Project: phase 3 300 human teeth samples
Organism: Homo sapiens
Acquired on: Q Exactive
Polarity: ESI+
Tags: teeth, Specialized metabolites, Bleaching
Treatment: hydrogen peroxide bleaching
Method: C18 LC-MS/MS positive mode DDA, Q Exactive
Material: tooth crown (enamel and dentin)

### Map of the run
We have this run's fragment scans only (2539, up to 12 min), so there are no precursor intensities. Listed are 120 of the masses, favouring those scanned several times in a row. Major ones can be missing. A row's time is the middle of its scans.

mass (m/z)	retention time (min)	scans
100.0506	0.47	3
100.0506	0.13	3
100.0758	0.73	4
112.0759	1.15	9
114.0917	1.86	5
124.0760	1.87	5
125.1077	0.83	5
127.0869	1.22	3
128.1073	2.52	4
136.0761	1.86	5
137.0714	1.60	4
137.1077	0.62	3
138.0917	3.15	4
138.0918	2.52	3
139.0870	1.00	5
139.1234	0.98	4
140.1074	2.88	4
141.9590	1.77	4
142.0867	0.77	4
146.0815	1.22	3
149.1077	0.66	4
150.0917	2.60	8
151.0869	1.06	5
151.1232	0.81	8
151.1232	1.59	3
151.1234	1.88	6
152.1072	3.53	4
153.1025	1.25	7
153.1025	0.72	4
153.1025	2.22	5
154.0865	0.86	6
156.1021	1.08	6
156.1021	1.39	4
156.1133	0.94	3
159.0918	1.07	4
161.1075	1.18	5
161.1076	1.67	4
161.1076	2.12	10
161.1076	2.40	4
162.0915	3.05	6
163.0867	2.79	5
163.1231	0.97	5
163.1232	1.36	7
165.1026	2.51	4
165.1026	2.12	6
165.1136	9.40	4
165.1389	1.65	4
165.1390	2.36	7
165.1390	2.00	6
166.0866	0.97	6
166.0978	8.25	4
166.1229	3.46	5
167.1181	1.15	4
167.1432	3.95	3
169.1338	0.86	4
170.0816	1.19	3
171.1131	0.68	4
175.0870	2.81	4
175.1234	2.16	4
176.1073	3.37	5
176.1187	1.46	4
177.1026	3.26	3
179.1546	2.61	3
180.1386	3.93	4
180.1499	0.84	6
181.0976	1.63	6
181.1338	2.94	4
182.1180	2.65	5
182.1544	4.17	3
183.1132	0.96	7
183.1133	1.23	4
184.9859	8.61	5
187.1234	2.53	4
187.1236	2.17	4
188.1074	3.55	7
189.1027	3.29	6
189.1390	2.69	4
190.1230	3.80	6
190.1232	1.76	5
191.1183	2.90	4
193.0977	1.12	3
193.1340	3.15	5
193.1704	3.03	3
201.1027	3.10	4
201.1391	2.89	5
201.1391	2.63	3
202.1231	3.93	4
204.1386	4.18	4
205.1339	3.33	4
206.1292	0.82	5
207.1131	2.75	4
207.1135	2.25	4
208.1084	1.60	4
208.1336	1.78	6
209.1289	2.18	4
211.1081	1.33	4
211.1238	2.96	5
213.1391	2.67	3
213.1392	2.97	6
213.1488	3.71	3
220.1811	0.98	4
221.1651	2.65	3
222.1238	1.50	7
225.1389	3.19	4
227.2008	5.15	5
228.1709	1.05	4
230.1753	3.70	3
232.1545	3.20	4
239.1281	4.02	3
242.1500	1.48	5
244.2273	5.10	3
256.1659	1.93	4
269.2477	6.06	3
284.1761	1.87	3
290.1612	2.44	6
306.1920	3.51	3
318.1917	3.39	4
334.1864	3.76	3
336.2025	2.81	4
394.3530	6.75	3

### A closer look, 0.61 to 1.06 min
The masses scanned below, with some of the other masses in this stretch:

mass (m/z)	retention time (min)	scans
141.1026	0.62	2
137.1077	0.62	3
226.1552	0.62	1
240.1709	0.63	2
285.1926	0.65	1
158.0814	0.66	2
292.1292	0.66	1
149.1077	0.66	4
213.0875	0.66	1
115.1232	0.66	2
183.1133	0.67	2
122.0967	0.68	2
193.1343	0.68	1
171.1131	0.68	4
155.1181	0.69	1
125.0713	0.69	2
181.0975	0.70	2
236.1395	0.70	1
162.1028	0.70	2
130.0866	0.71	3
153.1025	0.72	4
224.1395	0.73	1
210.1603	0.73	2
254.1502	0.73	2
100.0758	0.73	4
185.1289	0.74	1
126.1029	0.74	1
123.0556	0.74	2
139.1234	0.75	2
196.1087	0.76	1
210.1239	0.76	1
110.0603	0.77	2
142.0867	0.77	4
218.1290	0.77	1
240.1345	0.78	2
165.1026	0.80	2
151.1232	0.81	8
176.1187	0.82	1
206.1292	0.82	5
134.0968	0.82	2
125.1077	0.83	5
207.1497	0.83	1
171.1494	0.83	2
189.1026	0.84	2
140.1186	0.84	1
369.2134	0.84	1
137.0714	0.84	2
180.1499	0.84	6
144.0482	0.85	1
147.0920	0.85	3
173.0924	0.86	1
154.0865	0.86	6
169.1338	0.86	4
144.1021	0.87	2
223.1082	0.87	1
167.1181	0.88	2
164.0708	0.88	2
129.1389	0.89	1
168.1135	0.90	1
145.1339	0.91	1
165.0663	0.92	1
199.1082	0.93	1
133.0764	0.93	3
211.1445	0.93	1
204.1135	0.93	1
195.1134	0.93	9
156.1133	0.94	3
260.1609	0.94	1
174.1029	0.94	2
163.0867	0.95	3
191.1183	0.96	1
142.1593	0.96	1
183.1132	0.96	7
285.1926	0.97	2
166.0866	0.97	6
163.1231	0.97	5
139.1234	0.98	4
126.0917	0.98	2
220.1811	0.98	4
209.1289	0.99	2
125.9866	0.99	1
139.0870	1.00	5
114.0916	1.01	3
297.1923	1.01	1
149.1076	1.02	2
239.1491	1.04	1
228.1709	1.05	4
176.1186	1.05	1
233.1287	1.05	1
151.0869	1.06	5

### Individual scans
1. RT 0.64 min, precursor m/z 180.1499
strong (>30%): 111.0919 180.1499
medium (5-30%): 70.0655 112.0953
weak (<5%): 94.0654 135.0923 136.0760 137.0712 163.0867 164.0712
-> Composition C10H18N3+; not identified further.
Peak formulas, by exact mass: 180.1499 precursor; 111.0919 C6H11N2+ (C4H7N lost); 94.0654 C6H8N+ (C4H10N2 lost); 70.0655 C4H8N+ (C6H10N2 lost)

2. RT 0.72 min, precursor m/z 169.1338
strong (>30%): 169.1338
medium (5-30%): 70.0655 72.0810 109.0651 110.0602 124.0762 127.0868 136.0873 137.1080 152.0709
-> Composition C9H17N2O+; not identified further. Possibly formed in the source.
Peak formulas, by exact mass: 169.1338 precursor; 137.1080 C8H13N2+ (CH4O lost); 127.0868 C6H11N2O+ (C3H6 lost); 124.0762 C7H10NO+ (C2H7N lost); 110.0602 C6H8NO+ (C3H9N lost); 109.0651 C7H9O+ (C2H8N2 lost); 72.0810 C4H10N+ (C5H7NO lost); 70.0655 C4H8N+ (C5H9NO lost)

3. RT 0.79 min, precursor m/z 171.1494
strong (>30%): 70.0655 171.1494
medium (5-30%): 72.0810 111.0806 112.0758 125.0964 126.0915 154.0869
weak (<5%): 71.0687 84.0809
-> C9H19N2O+; most likely C9H18N2O as [M+H]+. No structure assigned. Class: Carboxylic acids and derivatives.
Peak formulas, by exact mass: 171.1494 precursor; 126.0915 C7H12NO+ (C2H7N lost); 125.0964 C8H13O+ (CH6N2 lost); 112.0758 C6H10NO+ (C3H9N lost); 111.0806 C7H11O+ (C2H8N2 lost); 84.0809 C5H10N+ (C4H9NO lost); 72.0810 C4H10N+ (C5H9NO lost); 70.0655 C4H8N+ (C5H11NO lost)

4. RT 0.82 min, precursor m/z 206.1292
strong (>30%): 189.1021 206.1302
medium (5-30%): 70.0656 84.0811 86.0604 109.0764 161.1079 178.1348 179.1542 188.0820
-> Best ion formula, uncertain: C11H16N3O+.
Peak formulas, by exact mass: 206.1302 precursor; 189.1021 C11H13N2O+ (NH3 lost); 178.1348 C10H16N3+ (CO lost); 161.1079 C10H13N2+ (CH3NO lost); 109.0764 C6H9N2+ (C5H7NO lost); 86.0604 C4H8NO+ (C7H8N2 lost); 84.0811 C5H10N+ (C6H6N2O lost); 70.0656 C4H8N+ (C7H8N2O lost)

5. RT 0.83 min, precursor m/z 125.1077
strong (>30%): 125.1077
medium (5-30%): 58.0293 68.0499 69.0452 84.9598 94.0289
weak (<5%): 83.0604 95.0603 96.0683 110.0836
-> Best ion formula, uncertain: C7H13N2+. This scan alone may not settle the call.

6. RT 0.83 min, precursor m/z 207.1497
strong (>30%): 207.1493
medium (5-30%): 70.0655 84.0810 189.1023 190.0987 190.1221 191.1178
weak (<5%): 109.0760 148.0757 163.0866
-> Best ion formula, uncertain: C12H19N2O+.
Peak formulas, by exact mass: 207.1493 precursor; 191.1178 C11H15N2O+ (CH4 lost); 190.1221 C12H16NO+ (NH3 lost); 163.0866 C9H11N2O+ (C3H8 lost); 148.0757 C9H10NO+ (C3H9N lost); 109.0760 C6H9N2+ (C6H10O lost); 84.0810 C5H10N+ (C7H9NO lost); 70.0655 C4H8N+ (C8H11NO lost)

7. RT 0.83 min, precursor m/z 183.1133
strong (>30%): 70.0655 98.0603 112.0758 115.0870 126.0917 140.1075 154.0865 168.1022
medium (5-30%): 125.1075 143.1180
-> Best ion formula, uncertain: C9H15N2O2+.
Peak formulas, by exact mass: 154.0865 C8H12NO2+ (CH3N lost); 140.1075 C8H14NO+ (HNCO lost); 126.0917 C7H12NO+ (C2H3NO lost); 125.1075 C7H13N2+ (C2H2O2 lost); 115.0870 C5H11N2O+ (C4H4O lost); 112.0758 C6H10NO+ (C3H5NO lost); 98.0603 C5H8NO+ (C4H7NO lost); 70.0655 C4H8N+ (C5H7NO2 lost)

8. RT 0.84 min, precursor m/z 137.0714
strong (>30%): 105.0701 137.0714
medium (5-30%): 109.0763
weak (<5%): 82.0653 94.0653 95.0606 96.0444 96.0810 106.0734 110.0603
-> Composition C7H9N2O+; not identified further.

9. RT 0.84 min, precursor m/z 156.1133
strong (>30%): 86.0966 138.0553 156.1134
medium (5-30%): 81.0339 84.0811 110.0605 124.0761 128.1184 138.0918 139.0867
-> C7H14N3O+; most likely C7H13N3O as [M+H]+. No structure assigned.
Candidates for C7H13N3O [M+H]+, with the chance of each: 2-amino-4-(2-methylpropyl)-1,4-dihydroimidazol-5-one, CC(C)CC1N=C(N)NC1=O, p=6%; 2-amino-4-butyl-1,4-dihydroimidazol-5-one, CCCCC1N=C(N)NC1=O, p=5%; 2-amino-4,4-diethyl-1H-imidazol-5-one, CCC1(CC)N=C(N)NC1=O, p=4%; something else, p=85%
Peak formulas, by exact mass: 156.1134 precursor; 139.0867 C7H11N2O+ (NH3 lost); 128.1184 C6H14N3+ (CO lost); 110.0605 C6H8NO+ (CH6N2 lost); 86.0966 C5H12N+ (C2H2N2O lost); 84.0811 C5H10N+ (C2H4N2O lost); 81.0339 C5H5O+ (C2H9N3 lost)

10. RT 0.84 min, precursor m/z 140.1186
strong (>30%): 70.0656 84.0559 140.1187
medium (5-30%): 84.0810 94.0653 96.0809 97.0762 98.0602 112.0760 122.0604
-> C7H14N3+; most likely C7H13N3 as [M+H]+. No structure assigned.
Peak formulas, by exact mass: 140.1187 precursor; 97.0762 C5H9N2+ (C2H5N lost); 96.0809 C6H10N+ (CH4N2 lost); 94.0653 C6H8N+ (CH6N2 lost); 84.0810 C5H10N+ (C2H4N2 lost); 84.0559 C3H6N3+ (C4H8 lost); 70.0656 C4H8N+ (C3H6N2 lost)

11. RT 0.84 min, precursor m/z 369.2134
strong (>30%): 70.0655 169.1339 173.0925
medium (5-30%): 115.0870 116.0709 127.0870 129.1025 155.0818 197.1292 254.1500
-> [M+H]+ of C17H28N4O5; probably Pro-Val-Gly-Pro, CC(C)C(NC(=O)C1CCCN1)C(=O)NCC(=O)N1CCCC1C(=O)O or a near isomer. Class: Polypeptides.
Peak formulas, by exact mass: 254.1500 C12H20N3O3+ (C5H9NO2 lost); 197.1292 C10H17N2O2+ (C7H12N2O3 lost); 173.0925 C7H13N2O3+ (C10H16N2O2 lost); 169.1339 C9H17N2O+; 155.0818 C7H11N2O2+; 129.1025 C6H13N2O+; 127.0870 C6H11N2O+; 116.0709 C5H10NO2+; 115.0870 C5H11N2O+; 70.0655 C4H8N+

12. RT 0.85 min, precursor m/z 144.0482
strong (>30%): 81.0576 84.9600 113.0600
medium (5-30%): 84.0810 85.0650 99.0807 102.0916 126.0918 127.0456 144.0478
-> Low-mass fragments fit 85.0650 C5H9O+, 84.0810 C5H10N+.

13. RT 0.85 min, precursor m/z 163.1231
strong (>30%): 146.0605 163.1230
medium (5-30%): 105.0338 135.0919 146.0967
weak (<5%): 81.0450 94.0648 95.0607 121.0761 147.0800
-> Composition C10H15N2+; not identified further.

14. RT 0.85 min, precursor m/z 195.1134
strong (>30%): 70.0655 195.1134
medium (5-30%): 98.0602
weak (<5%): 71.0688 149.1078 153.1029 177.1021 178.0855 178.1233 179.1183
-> [M+H]+ of C10H14N2O2; a weak lead is O=C1C2CCCN2C(=O)C2CCCN12 or something close to it.
Peak formulas, by exact mass: 195.1134 precursor; 177.1021 C10H13N2O+ (H2O lost); 153.1029 C8H13N2O+ (C2H2O lost); 149.1078 C9H13N2+ (CH2O2 lost); 98.0602 C5H8NO+ (C5H7NO lost); 70.0655 C4H8N+ (C6H7NO2 lost)

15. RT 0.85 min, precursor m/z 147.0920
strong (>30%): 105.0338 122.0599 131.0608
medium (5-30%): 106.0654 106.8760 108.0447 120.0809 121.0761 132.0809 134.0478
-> Best ion formula, uncertain: C9H11N2+. Some main peaks are unassigned, so the spectrum may be mixed.

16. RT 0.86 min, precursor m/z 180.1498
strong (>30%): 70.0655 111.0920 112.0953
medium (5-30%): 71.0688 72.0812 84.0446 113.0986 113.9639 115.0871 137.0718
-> Composition C10H18N3+; not identified further. This scan alone may not settle the call. Some main peaks are unassigned, so the spectrum may be mixed.

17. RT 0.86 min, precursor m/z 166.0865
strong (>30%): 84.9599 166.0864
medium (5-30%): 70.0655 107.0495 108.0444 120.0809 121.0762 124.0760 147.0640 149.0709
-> Composition C9H12NO2+; not identified further. Possibly formed in the source.

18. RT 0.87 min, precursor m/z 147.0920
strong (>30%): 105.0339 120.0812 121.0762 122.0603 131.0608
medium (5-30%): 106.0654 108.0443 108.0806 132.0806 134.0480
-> Best ion formula, uncertain: C9H11N2+.
Candidates, with the chance of each: Dimethylbenzimidazole, Cc1cc2nc[nH]c2cc1C as [M+H]+, p=9%; N',N'-dimethylbenzohydrazide, CN(C)NC(=O)c1ccccc1 as [M+H-H2O]+, p=4%; N-(2-aminoethyl)benzamide, NCCNC(=O)c1ccccc1 as [M+H-H2O]+, p=3%; something else, p=84%
Peak formulas, by exact mass: 131.0608 C8H7N2+ (CH4 lost); 121.0762 C7H9N2+ (C2H2 lost); 120.0812 C8H10N+ (HCN lost); 108.0806 C7H10N+ (C2HN lost); 106.0654 C7H8N+ (C2H3N lost)

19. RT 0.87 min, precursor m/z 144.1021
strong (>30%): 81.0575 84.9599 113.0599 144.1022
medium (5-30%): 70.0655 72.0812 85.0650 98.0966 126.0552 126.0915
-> Composition C7H14NO2+; not identified further.
Peak formulas, by exact mass: 144.1022 precursor; 126.0915 C7H12NO+ (H2O lost); 113.0599 C6H9O2+ (CH5N lost); 98.0966 C6H12N+ (CH2O2 lost); 85.0650 C5H9O+ (C2H5NO lost); 72.0812 C4H10N+ (C3H4O2 lost); 70.0655 C4H8N+ (C3H6O2 lost)

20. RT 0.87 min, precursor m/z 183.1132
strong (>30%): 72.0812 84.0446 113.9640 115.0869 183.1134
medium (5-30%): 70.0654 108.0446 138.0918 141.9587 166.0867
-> Composition C9H15N2O2+; not identified further. This scan alone may not settle the call.
Peak formulas, by exact mass: 183.1134 precursor; 166.0867 C9H12NO2+ (NH3 lost); 138.0918 C8H12NO+ (CH3NO lost); 115.0869 C5H11N2O+ (C4H4O lost); 108.0446 C6H6NO+ (C3H9NO lost); 84.0446 C4H6NO+ (C5H9NO lost); 72.0812 C4H10N+ (C5H5NO2 lost); 70.0654 C4H8N+ (C5H7NO2 lost)

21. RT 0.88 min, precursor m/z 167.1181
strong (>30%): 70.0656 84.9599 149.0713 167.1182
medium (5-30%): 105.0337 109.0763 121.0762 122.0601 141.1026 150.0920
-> C9H15N2O+; most likely C9H14N2O as [M+H]+. No structure assigned.

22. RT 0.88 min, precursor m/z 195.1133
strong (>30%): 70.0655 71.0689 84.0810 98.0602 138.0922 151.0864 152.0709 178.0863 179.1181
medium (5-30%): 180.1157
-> Best ion formula, uncertain: C10H15N2O2+.
Peak formulas, by exact mass: 178.0863 C10H12NO2+ (NH3 lost); 152.0709 C8H10NO2+ (C2H5N lost); 151.0864 C8H11N2O+ (C2H4O lost); 138.0922 C8H12NO+ (C2H3NO lost); 98.0602 C5H8NO+ (C5H7NO lost); 84.0810 C5H10N+ (C5H5NO2 lost); 70.0655 C4H8N+ (C6H7NO2 lost)

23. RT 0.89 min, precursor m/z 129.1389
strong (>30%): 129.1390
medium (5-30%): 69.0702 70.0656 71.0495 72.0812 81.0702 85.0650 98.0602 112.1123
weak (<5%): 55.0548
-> C7H17N2+; most likely C7H16N2 as [M+H]+. No structure assigned.
Peak formulas, by exact mass: 129.1390 precursor; 112.1123 C7H14N+ (NH3 lost); 72.0812 C4H10N+ (C3H7N lost); 70.0656 C4H8N+ (C3H9N lost); 69.0702 C5H9+ (C2H8N2 lost); 55.0548 C4H7+ (C3H10N2 lost)

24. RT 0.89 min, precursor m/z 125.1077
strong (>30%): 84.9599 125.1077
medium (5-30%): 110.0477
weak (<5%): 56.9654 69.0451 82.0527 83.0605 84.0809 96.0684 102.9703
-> Best ion formula, uncertain: C7H13N2+. This scan alone may not settle the call.

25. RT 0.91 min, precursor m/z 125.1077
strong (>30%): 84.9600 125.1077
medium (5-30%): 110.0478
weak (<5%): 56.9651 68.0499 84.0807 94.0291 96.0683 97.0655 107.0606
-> Best ion formula, uncertain: C7H13N2+. This scan alone may not settle the call.

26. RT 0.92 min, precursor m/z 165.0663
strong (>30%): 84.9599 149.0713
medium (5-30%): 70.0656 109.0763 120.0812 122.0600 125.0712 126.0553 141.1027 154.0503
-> Composition C8H9N2O2+; not identified further. This scan alone may not settle the call. Some main peaks are unassigned, so the spectrum may be mixed.

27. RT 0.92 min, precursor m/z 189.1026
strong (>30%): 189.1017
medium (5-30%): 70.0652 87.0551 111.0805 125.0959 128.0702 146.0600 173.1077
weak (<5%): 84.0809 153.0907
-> Composition C11H13N2O+; not identified further.

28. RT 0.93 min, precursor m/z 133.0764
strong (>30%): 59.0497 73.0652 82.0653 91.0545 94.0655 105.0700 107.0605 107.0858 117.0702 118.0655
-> Best ion formula, uncertain: C8H9N2+.

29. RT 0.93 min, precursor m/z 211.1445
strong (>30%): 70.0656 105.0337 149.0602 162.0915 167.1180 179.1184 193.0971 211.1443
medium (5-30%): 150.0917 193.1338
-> Composition C11H19N2O2+; not identified further.
Peak formulas, by exact mass: 211.1443 precursor; 193.1338 C11H17N2O+ (H2O lost); 179.1184 C10H15N2O+ (CH4O lost); 167.1180 C9H15N2O+ (C2H4O lost); 162.0915 C10H12NO+; 150.0917 C9H12NO+ (C2H7NO lost); 105.0337 C7H5O+; 70.0656 C4H8N+ (C7H11NO2 lost)

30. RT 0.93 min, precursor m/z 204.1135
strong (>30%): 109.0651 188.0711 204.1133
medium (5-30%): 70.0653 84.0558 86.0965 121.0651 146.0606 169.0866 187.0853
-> Composition C11H14N3O+; not identified further. This ion alone may not settle the call.
Peak formulas, by exact mass: 204.1133 precursor; 146.0606 C9H8NO+ (C2H6N2 lost); 121.0651 C8H9O+ (C3H5N3 lost); 109.0651 C7H9O+ (C4H5N3 lost); 84.0558 C3H6N3+ (C8H8O lost); 70.0653 C4H8N+ (C7H6N2O lost)

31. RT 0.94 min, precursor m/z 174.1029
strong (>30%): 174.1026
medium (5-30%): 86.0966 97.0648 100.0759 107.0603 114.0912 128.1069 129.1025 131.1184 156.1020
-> Low-mass fragments fit 107.0603 C6H7N2+, 97.0648 C6H9O+, 86.0966 C5H12N+. Often a marker: 86.0966 (leucine or isoleucine immonium); isomers are possible.

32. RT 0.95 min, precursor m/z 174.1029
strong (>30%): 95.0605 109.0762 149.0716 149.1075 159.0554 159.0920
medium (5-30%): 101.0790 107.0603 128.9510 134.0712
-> Best ion formula, uncertain: C10H12N3+.

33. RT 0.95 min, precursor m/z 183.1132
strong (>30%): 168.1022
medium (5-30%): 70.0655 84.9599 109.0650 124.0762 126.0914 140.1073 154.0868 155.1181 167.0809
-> Best ion formula, uncertain: C9H15N2O2+.

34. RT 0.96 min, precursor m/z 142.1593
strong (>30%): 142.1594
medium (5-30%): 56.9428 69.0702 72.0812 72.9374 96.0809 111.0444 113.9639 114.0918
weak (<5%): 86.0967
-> Best ion formula, uncertain: C9H20N+. The call may need more than this one scan.

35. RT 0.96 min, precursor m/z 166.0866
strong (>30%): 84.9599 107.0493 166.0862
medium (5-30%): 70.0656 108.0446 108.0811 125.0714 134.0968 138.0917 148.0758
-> C9H12NO2+; most likely C9H11NO2 as [M+H]+. No structure assigned.
Peak formulas, by exact mass: 166.0862 precursor; 148.0758 C9H10NO+ (H2O lost); 138.0917 C8H12NO+ (CO lost); 108.0811 C7H10N+ (C2H2O2 lost); 108.0446 C6H6NO+ (C3H6O lost); 107.0493 C7H7O+ (C2H5NO lost); 70.0656 C4H8N+ (C5H4O2 lost)

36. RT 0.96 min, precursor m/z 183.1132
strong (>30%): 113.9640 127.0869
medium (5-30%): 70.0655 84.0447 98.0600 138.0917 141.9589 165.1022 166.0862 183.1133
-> Appears at about the same time as scan 35, and together they fit one molecule, C9H11NO2, as [M+H]+ there and [M+NH4]+ here. That would make the ion C9H15N2O2+.
Peak formulas, by exact mass: 183.1133 precursor; 166.0862 C9H12NO2+ (NH3 lost); 165.1022 C9H13N2O+ (H2O lost); 138.0917 C8H12NO+ (CH3NO lost); 127.0869 C6H11N2O+ (C3H4O lost); 98.0600 C5H8NO+ (C4H7NO lost); 84.0447 C4H6NO+ (C5H9NO lost); 70.0655 C4H8N+ (C5H7NO2 lost)

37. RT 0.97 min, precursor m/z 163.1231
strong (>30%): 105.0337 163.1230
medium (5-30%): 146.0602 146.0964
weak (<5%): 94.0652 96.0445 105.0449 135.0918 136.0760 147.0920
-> Composition C10H15N2+; not identified further.

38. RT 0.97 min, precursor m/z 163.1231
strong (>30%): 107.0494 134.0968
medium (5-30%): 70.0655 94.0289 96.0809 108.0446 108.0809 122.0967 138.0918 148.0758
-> Best ion formula, uncertain: C10H15N2+. Possibly formed in the source. Some main peaks are unassigned, so the spectrum may be mixed.

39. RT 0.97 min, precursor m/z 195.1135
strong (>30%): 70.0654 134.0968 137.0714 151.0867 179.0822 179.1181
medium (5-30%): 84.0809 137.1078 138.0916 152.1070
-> C10H15N2O2+; most likely C10H14N2O2 as [M+H]+. No structure assigned. This scan alone may not settle the call.
Candidates for C10H14N2O2 [M+H]+, with the chance of each: O=C1C2CCCN2C(=O)C2CCCN12, p=21%; something else, p=79%
Peak formulas, by exact mass: 179.0822 C9H11N2O2+ (CH4 lost); 152.1070 C9H14NO+ (HNCO lost); 151.0867 C8H11N2O+ (C2H4O lost); 138.0916 C8H12NO+ (C2H3NO lost); 137.1078 C8H13N2+ (C2H2O2 lost); 137.0714 C7H9N2O+ (C3H6O lost); 134.0968 C9H12N+ (CH3NO2 lost); 84.0809 C5H10N+ (C5H5NO2 lost); 70.0654 C4H8N+ (C6H7NO2 lost)

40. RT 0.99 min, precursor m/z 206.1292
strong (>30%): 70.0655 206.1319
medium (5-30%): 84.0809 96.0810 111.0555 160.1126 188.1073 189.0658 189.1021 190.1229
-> Precursor loses NH3 to 189.1021. Formula candidates: C11H16N3O+ 0.88. If right, neutral C11H15N3O, [M+H]+. Assuming C11H16N3O+: fragment formulas: 189.1021 C11H13N2O+, 111.0555 C5H7N2O+, 96.0810 C6H10N+, 84.0809 C5H10N+, 70.0655 C4H8N+.

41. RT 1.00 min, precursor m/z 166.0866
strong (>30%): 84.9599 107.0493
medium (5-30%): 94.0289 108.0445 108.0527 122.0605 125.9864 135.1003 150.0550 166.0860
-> C9H12NO2+; most likely C9H11NO2 as [M+H]+. No structure assigned.
Peak formulas, by exact mass: 166.0860 precursor; 150.0550 C8H8NO2+ (CH4 lost); 122.0605 C7H8NO+ (C2H4O lost); 108.0445 C6H6NO+ (C3H6O lost); 107.0493 C7H7O+ (C2H5NO lost); 94.0289 C5H4NO+ (C4H8O lost)

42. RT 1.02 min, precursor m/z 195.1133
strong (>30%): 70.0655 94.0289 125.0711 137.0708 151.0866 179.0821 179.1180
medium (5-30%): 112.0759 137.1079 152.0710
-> C10H15N2O2+; most likely C10H14N2O2 as [M+H]+. No structure assigned. This scan alone may not settle the call.
Peak formulas, by exact mass: 179.0821 C9H11N2O2+ (CH4 lost); 152.0710 C8H10NO2+ (C2H5N lost); 151.0866 C8H11N2O+ (C2H4O lost); 137.1079 C8H13N2+ (C2H2O2 lost); 137.0708 C7H9N2O+ (C3H6O lost); 125.0711 C6H9N2O+ (C4H6O lost); 112.0759 C6H10NO+ (C4H5NO lost); 94.0289 C5H4NO+ (C5H11NO lost); 70.0655 C4H8N+ (C6H7NO2 lost)

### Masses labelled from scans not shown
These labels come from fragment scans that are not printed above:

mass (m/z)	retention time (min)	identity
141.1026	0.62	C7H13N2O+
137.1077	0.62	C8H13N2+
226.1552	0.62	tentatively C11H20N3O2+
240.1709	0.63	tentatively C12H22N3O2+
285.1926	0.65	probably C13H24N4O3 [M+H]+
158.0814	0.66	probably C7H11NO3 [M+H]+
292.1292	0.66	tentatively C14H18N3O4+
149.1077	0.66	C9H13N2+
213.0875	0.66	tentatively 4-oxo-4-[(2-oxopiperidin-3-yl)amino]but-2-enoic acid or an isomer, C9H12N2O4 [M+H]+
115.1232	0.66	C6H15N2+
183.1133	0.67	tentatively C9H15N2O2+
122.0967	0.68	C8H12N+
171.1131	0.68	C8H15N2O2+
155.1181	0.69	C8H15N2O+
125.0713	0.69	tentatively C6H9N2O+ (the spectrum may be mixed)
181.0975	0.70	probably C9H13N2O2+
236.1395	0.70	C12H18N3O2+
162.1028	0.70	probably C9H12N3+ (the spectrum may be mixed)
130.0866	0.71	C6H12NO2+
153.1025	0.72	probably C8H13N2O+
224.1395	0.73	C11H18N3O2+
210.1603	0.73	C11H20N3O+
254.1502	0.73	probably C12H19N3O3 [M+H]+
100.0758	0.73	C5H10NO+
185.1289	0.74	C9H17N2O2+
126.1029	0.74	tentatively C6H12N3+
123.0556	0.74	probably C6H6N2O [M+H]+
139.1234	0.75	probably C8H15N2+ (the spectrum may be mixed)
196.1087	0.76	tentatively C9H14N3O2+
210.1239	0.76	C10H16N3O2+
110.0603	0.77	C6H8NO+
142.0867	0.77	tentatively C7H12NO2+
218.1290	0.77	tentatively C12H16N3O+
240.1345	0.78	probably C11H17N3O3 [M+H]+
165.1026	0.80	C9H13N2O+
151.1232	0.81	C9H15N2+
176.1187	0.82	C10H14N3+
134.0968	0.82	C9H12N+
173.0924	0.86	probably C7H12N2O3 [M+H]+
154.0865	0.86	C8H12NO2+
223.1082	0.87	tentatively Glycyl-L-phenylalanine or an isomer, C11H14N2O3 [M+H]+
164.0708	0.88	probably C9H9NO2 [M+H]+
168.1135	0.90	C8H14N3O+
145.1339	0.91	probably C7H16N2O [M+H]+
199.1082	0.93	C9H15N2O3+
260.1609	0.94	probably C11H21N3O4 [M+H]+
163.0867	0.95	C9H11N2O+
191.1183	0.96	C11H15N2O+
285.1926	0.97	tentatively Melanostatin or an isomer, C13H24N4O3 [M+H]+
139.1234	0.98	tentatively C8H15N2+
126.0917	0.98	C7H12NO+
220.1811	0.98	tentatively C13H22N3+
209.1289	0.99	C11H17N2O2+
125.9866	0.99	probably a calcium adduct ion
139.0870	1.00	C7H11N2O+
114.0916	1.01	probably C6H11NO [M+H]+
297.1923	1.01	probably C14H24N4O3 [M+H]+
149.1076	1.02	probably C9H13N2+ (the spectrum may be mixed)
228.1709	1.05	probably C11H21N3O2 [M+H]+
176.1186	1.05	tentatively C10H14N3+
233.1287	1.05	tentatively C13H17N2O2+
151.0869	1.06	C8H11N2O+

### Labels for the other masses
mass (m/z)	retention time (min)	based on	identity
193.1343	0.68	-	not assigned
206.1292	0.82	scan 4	tentatively C11H16N3O+
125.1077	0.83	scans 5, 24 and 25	tentatively C7H13N2+
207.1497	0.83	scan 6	tentatively C12H19N2O+
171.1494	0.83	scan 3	probably C9H18N2O [M+H]+
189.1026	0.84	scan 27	probably C11H13N2O+
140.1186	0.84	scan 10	probably C7H13N3 [M+H]+
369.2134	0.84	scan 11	likely Pro-Val-Gly-Pro or an isomer, C17H28N4O5 [M+H]+
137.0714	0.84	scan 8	probably C7H9N2O+
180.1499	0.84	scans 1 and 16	C10H18N3+
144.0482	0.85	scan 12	not assigned
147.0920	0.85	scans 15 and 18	tentatively C9H11N2+ (the spectrum may be mixed)
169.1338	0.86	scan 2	C9H17N2O+
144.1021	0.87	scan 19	C7H14NO2+
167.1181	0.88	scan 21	probably C9H14N2O [M+H]+
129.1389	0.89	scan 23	probably C7H16N2 [M+H]+
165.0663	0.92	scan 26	probably C8H9N2O2+ (the spectrum may be mixed)
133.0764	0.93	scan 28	tentatively C8H9N2+
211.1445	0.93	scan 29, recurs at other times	C11H19N2O2+ (perhaps background, or a peak's tail)
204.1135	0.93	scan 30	probably C11H14N3O+
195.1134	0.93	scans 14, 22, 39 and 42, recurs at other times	tentatively O=C1C2CCCN2C(=O)C2CCCN12 or an isomer, C10H14N2O2 [M+H]+ (perhaps background, or a peak's tail)
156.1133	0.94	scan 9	probably C7H13N3O [M+H]+
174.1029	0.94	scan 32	tentatively C10H12N3+
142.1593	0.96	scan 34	tentatively C9H20N+
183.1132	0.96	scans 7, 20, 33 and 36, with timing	probably [M+NH4]+ of the molecule that gives 166.0866 (C9H11NO2)
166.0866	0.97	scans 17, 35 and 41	probably C9H11NO2 [M+H]+
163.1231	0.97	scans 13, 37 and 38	probably C10H15N2+
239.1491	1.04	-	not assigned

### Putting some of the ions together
- At 0.97 min, 2 masses probably come from one molecule, C9H11NO2: 166.0866 [M+H]+ and 183.1132 [M+NH4]+.